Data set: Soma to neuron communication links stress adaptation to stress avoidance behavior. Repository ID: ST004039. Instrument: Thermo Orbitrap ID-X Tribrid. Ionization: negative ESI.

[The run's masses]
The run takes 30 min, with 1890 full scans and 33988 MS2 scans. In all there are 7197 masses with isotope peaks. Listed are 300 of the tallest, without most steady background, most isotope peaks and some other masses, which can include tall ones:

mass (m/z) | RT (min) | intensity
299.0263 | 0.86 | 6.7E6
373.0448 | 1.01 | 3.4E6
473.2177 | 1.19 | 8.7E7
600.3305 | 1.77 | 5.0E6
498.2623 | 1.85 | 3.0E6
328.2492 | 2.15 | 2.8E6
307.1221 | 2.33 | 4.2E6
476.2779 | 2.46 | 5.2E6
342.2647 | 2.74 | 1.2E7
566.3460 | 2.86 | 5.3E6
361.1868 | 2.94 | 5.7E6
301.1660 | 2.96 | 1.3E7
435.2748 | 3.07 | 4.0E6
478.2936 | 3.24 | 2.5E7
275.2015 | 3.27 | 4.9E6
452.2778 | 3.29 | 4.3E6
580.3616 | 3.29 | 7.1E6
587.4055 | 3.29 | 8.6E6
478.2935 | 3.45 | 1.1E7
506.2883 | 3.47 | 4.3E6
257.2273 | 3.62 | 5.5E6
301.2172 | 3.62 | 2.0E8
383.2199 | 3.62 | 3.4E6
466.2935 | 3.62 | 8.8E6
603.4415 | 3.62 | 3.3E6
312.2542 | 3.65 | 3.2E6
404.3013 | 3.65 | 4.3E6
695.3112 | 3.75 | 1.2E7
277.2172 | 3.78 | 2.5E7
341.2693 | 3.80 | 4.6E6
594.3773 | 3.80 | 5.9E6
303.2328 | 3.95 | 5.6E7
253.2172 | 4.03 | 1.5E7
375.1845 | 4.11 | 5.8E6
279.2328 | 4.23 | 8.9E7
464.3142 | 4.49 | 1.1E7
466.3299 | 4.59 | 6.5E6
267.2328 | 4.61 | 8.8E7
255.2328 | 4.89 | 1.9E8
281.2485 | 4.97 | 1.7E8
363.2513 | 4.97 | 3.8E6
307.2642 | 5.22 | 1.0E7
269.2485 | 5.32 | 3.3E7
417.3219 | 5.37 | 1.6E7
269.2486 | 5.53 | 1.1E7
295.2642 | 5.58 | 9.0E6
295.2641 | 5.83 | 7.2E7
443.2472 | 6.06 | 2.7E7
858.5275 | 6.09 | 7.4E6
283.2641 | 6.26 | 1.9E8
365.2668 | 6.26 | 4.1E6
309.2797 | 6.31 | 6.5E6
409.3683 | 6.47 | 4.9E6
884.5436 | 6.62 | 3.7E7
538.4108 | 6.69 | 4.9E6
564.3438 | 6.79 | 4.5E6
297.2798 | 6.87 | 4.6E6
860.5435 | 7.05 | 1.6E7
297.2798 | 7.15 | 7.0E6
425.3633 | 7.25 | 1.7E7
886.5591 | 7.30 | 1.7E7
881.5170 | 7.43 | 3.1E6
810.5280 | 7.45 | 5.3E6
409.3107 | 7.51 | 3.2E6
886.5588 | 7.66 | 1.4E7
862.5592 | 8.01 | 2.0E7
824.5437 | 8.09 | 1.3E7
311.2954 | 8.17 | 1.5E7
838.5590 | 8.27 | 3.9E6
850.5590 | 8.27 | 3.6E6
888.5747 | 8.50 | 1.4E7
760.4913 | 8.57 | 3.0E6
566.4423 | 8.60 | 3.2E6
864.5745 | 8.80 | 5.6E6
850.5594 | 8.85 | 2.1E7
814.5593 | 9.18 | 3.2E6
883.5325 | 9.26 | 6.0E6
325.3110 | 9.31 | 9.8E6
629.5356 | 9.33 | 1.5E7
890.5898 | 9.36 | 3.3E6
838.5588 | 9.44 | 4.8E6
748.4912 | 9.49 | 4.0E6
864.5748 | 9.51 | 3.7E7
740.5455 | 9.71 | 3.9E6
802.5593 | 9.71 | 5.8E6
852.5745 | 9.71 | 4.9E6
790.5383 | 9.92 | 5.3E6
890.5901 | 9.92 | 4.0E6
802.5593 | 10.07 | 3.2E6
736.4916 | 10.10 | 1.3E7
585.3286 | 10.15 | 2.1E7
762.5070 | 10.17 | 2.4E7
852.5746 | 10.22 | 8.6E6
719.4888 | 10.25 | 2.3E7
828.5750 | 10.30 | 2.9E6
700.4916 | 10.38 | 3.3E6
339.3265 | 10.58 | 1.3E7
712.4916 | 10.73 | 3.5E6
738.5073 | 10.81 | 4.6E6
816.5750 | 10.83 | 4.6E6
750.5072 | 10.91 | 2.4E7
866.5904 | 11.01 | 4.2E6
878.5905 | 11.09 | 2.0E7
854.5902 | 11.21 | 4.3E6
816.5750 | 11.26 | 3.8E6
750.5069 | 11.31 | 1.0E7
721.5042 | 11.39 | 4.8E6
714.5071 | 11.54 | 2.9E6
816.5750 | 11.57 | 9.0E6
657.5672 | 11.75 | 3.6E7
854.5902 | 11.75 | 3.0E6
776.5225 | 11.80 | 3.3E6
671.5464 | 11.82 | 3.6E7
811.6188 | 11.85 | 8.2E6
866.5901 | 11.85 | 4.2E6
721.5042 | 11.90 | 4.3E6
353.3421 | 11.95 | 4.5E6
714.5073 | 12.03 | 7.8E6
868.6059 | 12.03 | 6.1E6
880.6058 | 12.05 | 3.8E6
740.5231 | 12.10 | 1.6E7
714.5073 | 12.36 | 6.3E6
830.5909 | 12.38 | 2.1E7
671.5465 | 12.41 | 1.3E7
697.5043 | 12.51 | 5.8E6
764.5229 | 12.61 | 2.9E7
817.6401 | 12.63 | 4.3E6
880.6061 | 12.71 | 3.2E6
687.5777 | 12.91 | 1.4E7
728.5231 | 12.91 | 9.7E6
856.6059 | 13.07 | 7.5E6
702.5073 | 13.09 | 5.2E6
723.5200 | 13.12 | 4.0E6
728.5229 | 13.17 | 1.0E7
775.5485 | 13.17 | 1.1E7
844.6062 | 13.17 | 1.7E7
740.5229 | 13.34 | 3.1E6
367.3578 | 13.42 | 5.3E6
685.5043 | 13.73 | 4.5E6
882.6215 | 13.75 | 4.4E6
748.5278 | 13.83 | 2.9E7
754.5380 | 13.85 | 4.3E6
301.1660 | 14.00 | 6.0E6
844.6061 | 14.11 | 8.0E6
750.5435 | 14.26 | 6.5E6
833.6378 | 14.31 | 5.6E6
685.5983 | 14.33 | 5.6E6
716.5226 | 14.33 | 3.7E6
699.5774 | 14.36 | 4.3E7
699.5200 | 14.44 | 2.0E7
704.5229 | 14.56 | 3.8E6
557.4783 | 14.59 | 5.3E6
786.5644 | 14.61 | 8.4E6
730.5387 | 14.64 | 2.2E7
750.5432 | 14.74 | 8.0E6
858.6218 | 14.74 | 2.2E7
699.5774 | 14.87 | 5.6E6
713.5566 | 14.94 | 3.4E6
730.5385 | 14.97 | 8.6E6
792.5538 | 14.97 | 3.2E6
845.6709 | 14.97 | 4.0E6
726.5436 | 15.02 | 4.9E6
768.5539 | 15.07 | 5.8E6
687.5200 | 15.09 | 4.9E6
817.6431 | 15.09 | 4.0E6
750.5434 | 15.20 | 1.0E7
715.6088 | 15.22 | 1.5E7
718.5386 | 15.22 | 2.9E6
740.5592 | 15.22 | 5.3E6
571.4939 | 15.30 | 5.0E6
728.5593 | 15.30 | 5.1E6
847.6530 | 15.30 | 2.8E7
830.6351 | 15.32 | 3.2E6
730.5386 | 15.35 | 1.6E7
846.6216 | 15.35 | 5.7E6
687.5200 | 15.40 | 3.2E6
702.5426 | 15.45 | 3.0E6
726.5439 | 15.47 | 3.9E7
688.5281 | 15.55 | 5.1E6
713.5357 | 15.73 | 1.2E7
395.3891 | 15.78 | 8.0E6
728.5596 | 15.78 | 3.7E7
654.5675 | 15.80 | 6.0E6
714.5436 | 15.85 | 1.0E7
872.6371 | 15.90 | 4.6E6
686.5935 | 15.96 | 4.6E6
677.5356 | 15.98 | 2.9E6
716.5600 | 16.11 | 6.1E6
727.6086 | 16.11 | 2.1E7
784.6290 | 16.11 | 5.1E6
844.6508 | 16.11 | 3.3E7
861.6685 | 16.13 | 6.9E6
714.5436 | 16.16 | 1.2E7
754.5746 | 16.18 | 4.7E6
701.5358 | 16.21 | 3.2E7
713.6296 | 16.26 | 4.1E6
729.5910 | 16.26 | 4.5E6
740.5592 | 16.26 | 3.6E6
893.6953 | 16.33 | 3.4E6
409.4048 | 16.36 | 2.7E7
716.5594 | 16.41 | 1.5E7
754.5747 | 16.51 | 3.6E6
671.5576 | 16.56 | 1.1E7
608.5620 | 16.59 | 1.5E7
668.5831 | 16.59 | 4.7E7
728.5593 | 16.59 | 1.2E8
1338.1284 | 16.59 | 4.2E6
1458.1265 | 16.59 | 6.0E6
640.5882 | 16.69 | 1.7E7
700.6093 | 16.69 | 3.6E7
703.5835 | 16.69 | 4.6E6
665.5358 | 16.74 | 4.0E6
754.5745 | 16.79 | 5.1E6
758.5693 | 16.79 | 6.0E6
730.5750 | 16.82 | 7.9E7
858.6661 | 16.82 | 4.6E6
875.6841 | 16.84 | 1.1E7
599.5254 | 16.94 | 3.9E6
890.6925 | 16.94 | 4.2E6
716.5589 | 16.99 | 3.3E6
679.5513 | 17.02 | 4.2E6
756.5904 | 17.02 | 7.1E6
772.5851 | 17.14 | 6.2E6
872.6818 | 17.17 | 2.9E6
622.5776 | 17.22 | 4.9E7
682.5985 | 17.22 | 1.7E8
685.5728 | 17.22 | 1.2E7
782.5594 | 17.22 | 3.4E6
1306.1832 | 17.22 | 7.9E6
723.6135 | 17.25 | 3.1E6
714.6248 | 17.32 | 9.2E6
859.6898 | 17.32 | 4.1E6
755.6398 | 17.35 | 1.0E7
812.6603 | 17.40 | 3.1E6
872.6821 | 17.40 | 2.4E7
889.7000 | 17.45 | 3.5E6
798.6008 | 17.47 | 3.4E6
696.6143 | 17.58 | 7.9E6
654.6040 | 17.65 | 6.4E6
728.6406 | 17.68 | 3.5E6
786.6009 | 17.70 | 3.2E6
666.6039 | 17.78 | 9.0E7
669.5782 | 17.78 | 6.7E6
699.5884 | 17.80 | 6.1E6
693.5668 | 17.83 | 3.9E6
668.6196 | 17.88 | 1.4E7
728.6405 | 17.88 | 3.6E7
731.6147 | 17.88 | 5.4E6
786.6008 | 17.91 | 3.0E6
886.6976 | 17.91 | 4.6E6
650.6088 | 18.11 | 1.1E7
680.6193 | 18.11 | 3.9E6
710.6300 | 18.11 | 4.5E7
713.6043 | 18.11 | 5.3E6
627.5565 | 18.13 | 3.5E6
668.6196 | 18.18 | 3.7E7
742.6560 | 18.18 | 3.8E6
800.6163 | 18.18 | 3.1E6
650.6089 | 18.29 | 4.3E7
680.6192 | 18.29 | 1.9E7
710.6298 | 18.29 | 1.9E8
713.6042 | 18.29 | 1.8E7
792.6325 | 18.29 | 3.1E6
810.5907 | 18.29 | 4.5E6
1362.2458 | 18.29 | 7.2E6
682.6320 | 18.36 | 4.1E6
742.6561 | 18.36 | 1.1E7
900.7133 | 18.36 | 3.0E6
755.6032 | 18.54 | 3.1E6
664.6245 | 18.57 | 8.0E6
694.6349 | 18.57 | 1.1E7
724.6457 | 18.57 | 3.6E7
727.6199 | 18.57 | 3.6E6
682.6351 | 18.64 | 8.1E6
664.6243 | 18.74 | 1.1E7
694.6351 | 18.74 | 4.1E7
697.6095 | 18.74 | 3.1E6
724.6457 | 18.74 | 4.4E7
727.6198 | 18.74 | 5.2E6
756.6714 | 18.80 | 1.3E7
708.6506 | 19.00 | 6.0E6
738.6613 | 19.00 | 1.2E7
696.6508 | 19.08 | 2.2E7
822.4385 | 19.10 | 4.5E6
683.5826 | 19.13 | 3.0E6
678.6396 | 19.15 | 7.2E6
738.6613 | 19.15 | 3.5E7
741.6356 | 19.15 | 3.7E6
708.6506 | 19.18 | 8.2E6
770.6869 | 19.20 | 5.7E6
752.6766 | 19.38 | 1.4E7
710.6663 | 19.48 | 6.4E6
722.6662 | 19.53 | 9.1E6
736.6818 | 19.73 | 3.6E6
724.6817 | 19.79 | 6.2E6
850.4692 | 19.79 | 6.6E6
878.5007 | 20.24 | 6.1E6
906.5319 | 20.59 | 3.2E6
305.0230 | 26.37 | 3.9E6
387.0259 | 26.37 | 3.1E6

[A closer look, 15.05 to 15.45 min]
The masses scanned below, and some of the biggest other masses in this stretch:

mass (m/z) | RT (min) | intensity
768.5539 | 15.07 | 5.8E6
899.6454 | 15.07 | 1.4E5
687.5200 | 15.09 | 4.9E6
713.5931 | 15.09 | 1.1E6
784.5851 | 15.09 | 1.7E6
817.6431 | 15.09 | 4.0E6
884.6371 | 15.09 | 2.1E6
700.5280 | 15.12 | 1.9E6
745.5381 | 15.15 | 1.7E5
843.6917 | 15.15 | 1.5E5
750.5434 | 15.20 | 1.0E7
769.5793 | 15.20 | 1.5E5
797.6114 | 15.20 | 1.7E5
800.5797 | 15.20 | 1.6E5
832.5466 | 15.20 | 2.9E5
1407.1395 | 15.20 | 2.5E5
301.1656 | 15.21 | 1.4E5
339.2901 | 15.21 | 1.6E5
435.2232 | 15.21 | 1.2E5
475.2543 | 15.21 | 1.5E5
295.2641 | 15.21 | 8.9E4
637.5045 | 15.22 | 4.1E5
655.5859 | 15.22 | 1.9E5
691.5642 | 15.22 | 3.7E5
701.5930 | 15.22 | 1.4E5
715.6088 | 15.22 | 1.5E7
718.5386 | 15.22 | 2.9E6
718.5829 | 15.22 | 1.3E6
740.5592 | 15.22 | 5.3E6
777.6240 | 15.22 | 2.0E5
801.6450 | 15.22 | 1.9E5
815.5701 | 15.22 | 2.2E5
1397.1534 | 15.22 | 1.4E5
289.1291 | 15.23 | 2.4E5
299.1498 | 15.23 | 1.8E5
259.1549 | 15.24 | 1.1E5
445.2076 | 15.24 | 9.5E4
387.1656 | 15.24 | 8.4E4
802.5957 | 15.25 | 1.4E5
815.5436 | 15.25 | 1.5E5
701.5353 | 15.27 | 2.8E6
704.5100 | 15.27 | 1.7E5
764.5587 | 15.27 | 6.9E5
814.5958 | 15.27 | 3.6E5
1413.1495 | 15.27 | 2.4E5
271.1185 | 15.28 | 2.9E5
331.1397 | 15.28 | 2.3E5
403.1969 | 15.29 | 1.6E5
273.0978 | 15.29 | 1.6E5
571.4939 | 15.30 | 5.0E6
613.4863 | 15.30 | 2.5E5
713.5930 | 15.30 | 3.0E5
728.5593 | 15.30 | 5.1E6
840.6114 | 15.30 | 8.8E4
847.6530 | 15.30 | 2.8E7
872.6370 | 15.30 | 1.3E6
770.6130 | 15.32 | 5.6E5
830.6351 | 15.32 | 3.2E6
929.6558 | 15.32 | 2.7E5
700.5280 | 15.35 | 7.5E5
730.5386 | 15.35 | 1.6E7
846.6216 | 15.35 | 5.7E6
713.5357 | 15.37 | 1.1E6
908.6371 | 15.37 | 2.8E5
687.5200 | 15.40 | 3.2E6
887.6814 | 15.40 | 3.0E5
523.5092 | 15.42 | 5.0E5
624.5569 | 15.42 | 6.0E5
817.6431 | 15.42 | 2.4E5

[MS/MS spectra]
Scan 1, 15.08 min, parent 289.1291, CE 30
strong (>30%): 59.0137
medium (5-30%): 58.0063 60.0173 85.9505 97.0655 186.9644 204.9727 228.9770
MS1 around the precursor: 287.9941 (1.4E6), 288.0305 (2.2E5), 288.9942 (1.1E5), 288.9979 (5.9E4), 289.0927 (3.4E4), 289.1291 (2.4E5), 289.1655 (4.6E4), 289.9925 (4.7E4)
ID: Composition C13H21O7-; not identified further. This scan alone may not settle the call. Confidence 0.93. The spectrum may be mixed.

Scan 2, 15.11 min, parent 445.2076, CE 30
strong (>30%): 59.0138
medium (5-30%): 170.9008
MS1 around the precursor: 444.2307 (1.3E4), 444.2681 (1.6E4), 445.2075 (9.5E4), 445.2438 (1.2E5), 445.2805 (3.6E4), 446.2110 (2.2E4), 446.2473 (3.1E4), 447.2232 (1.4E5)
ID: Best ion formula, uncertain: C21H33O10-. This scan alone may not settle the call. Confidence 0.79. The spectrum may be mixed.

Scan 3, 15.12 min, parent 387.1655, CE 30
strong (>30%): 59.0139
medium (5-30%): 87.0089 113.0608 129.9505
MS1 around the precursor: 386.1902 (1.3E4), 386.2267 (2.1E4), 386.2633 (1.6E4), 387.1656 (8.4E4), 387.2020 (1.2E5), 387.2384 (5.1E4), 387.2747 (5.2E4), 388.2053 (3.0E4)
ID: Composition C18H27O9-; not identified further. Confidence 0.99.

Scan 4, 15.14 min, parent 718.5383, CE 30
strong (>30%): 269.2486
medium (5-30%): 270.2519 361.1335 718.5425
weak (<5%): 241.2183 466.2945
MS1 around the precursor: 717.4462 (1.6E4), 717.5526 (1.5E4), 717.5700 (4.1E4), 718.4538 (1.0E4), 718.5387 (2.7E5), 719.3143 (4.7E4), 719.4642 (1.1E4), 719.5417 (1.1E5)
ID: Level 3: PE 17:0_17:0 | C39H78NO8P | [M-H]-.

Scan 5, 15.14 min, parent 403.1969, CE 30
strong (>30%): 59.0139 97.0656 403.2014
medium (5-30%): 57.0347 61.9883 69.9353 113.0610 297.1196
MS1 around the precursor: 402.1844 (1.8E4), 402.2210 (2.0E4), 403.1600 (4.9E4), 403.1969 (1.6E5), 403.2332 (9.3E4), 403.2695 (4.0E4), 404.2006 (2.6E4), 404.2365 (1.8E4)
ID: Composition C19H31O9-; not identified further. Confidence 0.99.

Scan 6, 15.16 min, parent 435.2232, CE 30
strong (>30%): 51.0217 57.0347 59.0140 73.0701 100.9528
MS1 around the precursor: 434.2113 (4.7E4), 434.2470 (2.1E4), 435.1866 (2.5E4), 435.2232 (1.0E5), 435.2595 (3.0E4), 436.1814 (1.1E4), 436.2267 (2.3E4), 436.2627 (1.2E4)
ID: Best ion formula, uncertain: C20H35O10-. This scan alone may not settle the call. Confidence 0.88.

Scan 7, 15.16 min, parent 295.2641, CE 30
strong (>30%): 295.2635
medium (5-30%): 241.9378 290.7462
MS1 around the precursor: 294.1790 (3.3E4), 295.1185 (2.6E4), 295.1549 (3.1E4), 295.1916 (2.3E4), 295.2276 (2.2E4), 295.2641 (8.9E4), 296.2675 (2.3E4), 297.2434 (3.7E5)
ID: Best ion formula, uncertain: C19H35O2-. This scan alone may not settle the call. The spectrum may be mixed.

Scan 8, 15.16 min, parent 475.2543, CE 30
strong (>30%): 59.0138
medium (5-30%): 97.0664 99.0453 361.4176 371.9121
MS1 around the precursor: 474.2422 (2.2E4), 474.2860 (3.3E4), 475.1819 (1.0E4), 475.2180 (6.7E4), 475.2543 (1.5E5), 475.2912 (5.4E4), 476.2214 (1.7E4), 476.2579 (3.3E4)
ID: Composition C23H39O10-; not identified further. This scan alone may not settle the call. Confidence 0.92.

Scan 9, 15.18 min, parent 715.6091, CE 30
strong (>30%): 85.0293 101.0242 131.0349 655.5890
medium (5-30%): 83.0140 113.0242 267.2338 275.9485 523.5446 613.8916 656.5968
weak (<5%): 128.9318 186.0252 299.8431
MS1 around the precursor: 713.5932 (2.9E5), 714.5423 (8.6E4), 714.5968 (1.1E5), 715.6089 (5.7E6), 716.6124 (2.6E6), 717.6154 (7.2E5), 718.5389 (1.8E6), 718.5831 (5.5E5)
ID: Best ion formula, uncertain: C42H83O8-. Confidence 0.76.

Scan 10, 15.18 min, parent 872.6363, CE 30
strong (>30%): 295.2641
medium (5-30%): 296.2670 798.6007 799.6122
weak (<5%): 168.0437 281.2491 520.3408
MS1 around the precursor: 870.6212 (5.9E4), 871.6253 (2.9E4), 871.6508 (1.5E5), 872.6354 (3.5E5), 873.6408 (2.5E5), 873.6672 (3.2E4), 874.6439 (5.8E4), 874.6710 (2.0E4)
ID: Lipid: PC 19:1_19:1 (C46H88NO8P, [M+CH3COO]-).

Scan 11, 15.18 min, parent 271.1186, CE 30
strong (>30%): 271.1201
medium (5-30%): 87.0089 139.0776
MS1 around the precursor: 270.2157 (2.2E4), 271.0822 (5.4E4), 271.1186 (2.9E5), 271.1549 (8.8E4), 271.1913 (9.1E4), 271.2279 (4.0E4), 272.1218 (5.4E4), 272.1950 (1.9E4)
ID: Precursor loses C5H8O4 to 139.0776. Composition C13H19O6-; not identified further. This scan alone may not settle the call. Confidence 0.97.

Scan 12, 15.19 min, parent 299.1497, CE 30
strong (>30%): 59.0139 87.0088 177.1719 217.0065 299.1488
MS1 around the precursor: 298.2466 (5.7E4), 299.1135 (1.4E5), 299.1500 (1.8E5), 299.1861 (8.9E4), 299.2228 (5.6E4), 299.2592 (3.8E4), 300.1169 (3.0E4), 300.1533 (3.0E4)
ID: Composition C15H23O6-; not identified further. This scan alone may not settle the call. Confidence 0.94. The spectrum may be mixed.

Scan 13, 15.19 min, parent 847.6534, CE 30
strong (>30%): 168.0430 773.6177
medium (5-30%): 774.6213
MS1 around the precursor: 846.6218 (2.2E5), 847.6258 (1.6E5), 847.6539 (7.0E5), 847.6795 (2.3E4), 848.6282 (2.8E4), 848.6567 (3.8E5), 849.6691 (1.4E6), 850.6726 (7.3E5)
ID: Best ion formula, uncertain: C46H92N2O9P-. Confidence 0.89.

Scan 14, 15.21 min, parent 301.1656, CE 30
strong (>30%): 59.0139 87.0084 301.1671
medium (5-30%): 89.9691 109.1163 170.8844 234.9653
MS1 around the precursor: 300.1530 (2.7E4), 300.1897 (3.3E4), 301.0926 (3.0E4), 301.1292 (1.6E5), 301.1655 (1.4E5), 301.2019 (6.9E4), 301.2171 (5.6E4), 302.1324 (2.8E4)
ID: Best ion formula, uncertain: C15H25O6-. Confidence 0.76. The spectrum may be mixed.

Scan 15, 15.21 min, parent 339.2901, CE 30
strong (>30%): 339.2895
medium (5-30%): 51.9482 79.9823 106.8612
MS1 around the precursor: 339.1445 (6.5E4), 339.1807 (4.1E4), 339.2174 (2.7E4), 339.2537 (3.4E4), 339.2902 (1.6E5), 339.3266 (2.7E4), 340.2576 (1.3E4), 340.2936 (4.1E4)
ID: Best ion formula, uncertain: C21H39O3-. The spectrum may be mixed.

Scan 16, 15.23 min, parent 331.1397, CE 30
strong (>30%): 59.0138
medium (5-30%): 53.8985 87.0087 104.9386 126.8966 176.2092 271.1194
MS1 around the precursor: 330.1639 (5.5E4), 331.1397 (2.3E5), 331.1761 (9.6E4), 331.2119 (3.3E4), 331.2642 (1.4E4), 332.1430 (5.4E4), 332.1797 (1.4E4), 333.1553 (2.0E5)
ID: Composition C15H23O8-; not identified further. Confidence 0.99.

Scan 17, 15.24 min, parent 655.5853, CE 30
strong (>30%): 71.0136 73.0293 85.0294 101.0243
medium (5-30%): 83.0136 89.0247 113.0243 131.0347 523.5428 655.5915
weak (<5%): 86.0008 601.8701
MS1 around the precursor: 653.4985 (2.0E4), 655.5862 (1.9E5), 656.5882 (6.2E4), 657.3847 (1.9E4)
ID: Comes out with scan 9, and the two masses fit one molecule, C40H80O6, as [M+CH3COO]- there and [M-H]- here. From this scan alone: Formula: undetermined. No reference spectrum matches.

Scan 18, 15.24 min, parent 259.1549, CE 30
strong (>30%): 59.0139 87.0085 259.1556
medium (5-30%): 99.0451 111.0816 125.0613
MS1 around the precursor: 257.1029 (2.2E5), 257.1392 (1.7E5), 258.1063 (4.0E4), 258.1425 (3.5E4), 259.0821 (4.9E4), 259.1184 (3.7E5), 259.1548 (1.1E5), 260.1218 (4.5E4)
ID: Composition C13H23O5-; not identified further. Confidence 0.99.

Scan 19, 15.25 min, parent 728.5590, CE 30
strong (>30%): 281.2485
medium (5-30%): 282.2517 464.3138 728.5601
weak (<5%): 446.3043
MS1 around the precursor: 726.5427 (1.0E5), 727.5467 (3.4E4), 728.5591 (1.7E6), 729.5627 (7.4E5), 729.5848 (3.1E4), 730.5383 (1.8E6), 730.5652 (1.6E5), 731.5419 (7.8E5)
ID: Ion C41H79NO7P-, likely [M-H]- of C41H80NO7P; structure open. Confidence 0.99. Likely class: Glycerophospholipids.

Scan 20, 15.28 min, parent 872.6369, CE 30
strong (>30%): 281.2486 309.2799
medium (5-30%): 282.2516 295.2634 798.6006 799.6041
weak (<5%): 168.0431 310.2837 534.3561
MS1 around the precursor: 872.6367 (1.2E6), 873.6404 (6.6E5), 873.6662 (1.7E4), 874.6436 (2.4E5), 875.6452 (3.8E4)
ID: Level 3: PC 18:1_20:1 | C46H88NO8P | [M+CH3COO]-.

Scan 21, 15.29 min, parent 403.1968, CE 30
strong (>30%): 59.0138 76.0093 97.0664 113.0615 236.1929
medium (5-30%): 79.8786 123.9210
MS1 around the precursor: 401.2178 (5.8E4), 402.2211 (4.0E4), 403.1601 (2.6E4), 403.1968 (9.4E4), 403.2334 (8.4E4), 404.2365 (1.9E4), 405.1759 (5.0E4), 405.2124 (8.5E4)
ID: Composition C19H31O9-; not identified further. Confidence 0.99.

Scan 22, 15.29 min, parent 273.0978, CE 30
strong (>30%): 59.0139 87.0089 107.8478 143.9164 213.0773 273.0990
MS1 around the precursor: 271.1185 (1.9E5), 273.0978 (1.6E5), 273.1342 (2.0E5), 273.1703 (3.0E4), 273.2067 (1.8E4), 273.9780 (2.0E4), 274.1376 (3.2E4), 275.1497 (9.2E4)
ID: Composition C12H17O7-; not identified further. Confidence 0.91.

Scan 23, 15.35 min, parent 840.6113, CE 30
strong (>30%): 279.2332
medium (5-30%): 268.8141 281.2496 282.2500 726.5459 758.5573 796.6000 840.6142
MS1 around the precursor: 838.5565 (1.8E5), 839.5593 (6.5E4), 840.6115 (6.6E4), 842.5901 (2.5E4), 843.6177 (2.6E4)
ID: Best ion formula, uncertain: C47H87NO9P-. Confidence 0.65.
Chance of each structure for C47H88NO9P [M-H]-: CCCCCC=CCC=CCCCCCCCC(=O)OC(COC(=O)CCCCCCCCCCCCCCC)COP(=O)(O)OCCNC(=O)CCCCCCC (7%); CCCCCC=CCC=CCCCCCCCC(=O)OCC(COP(=O)(O)OCCNC(=O)CCCCC)OC(=O)CCCCCCCCCCCCCCCCC (6%); CCCCCC=CCC=CCCCCCCCC(=O)OCC(COP(=O)(O)OCCNC(=O)CCCCCCCCCCCCCCC)OC(=O)CCCCCCC (3%); CCCCCC=CCC=CCCCCCCCC(=O)OCC(COP(=O)(O)OCCNC(=O)CCCCCCCCC)OC(=O)CCCCCCCCCCCCC (3%); none of these (81%)

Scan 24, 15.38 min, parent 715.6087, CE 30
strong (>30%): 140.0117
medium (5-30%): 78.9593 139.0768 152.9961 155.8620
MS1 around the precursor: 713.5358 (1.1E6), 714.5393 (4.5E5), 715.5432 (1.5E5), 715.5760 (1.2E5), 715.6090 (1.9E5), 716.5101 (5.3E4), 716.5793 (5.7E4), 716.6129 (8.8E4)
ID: Ion C42H83O8-, likely [M+CH3COO]- of C40H80O6; structure open. This scan alone may not settle the call. Confidence 0.70. The spectrum may be mixed.

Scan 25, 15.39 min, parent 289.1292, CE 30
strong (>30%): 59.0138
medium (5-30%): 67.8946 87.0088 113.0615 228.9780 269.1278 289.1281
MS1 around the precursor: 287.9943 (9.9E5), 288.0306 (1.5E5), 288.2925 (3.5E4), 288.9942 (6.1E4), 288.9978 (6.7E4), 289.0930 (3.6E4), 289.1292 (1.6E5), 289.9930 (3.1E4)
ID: Best ion formula, uncertain: C13H21O7-. Confidence 0.80. The spectrum may be mixed.

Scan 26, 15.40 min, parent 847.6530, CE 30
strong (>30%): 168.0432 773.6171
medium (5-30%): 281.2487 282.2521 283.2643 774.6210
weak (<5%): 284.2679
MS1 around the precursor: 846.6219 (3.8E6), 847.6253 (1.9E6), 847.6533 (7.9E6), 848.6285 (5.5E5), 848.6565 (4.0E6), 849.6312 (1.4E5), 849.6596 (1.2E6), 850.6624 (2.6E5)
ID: Probably SM 39:1;O3, C44H89N2O7P, as [M+CH3COO]-. Confidence 0.89.

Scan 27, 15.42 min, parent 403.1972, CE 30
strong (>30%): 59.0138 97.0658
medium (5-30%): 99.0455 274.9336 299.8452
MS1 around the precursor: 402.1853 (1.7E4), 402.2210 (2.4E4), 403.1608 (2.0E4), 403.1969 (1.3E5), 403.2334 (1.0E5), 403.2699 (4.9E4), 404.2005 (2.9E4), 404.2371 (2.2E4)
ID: Best ion formula, uncertain: C19H31O9-. Confidence 0.62. The spectrum may be mixed.

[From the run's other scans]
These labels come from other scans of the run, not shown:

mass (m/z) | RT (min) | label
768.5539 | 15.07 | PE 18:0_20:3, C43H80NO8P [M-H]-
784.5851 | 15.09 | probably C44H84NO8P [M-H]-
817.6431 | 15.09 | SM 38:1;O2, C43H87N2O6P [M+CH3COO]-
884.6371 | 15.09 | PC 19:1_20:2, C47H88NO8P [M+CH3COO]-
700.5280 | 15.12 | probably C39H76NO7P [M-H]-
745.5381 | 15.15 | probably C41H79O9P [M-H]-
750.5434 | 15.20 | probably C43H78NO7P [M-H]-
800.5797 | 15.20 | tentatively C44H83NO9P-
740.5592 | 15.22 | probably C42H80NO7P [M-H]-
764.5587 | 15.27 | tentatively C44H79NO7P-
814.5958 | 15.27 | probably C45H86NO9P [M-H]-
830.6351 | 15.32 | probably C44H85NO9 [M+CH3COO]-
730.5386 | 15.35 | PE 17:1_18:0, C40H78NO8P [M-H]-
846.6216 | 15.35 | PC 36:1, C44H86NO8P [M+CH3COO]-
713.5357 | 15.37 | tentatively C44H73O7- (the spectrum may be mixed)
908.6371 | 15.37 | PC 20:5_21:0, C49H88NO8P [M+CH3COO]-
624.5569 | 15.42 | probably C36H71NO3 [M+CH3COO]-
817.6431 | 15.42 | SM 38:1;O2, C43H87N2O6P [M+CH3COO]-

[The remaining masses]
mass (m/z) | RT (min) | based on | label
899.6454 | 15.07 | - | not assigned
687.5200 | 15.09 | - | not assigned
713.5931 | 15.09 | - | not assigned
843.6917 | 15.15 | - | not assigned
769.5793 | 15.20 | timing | probably [M+CF3COO]- of the molecule that gives 715.6088 (C40H80O6)
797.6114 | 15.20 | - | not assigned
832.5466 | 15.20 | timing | probably [M-H+CH3COONa]- of the molecule that gives 750.5434 (C43H78NO7P)
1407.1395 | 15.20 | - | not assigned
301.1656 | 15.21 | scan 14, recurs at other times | tentatively C15H25O6- (the spectrum may be mixed) (perhaps background, or a peak's tail)
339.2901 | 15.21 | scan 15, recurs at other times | tentatively C21H39O3- (the spectrum may be mixed) (perhaps background, or a peak's tail)
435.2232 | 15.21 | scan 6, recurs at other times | tentatively C20H35O10- (perhaps background, or a peak's tail)
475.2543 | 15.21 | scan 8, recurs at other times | probably C23H39O10- (perhaps background, or a peak's tail)
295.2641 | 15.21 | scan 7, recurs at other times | tentatively C19H35O2- (the spectrum may be mixed) (perhaps background, or a peak's tail)
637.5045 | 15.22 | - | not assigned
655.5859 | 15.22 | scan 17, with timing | probably [M-H]- of the molecule that gives 715.6088 (C40H80O6)
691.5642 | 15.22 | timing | probably [M+Cl]- of the molecule that gives 715.6088 (C40H80O6)
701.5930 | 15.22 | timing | probably [M+HCOO]- of the molecule that gives 715.6088 (C40H80O6)
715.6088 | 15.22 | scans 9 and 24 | probably C40H80O6 [M+CH3COO]- (the spectrum may be mixed)
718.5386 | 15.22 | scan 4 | PE 17:0_17:0, C39H78NO8P [M-H]-
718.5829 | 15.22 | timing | probably [M+NO3]- of the molecule that gives 715.6088 (C40H80O6)
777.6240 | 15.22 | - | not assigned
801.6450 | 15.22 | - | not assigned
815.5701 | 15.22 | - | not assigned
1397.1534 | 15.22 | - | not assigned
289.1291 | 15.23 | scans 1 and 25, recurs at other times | probably C13H21O7- (the spectrum may be mixed) (perhaps background, or a peak's tail)
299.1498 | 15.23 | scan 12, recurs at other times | probably C15H23O6- (the spectrum may be mixed) (perhaps background, or a peak's tail)
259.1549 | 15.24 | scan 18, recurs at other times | C13H23O5- (perhaps background, or a peak's tail)
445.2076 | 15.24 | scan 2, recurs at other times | tentatively C21H33O10- (the spectrum may be mixed) (perhaps background, or a peak's tail)
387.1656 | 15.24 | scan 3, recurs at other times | C18H27O9- (perhaps background, or a peak's tail)
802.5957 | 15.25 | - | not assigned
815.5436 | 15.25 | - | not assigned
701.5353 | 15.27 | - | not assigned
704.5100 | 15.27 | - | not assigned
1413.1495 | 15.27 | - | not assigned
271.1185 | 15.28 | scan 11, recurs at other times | probably C13H19O6- (perhaps background, or a peak's tail)
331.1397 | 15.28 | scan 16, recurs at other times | C15H23O8- (perhaps background, or a peak's tail)
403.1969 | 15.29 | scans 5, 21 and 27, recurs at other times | C19H31O9- (perhaps background, or a peak's tail)
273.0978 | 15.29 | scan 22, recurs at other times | C12H17O7- (perhaps background, or a peak's tail)
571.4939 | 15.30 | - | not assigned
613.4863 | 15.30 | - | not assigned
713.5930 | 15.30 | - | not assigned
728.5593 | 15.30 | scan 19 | probably C41H80NO7P [M-H]-
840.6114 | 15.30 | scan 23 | tentatively C47H87NO9P-
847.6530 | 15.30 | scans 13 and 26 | likely SM 39:1;O3, C44H89N2O7P [M+CH3COO]-
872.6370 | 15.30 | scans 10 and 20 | PC 19:1_19:1, C46H88NO8P [M+CH3COO]-
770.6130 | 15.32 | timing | probably [M-H]- of the molecule that gives 830.6351 (C44H85NO9)
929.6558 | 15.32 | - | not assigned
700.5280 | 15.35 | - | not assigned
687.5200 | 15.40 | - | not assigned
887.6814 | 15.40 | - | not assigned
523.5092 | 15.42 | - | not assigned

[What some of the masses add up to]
- At 15.20 min, 2 masses probably come from one molecule, C43H78NO7P: 750.5434 [M-H]- and 832.5466 [M-H+CH3COONa]-.
- At 15.22 min, 6 masses probably come from one molecule, C40H80O6: 715.6088 [M+CH3COO]-, 655.5859 [M-H]-, 701.5930 [M+HCOO]-, 691.5642 [M+Cl]-, 718.5829 [M+NO3]- and 769.5793 [M+CF3COO]-.
- At 15.32 min, 2 masses probably come from one molecule, C44H85NO9: 830.6351 [M+CH3COO]- and 770.6130 [M-H]-.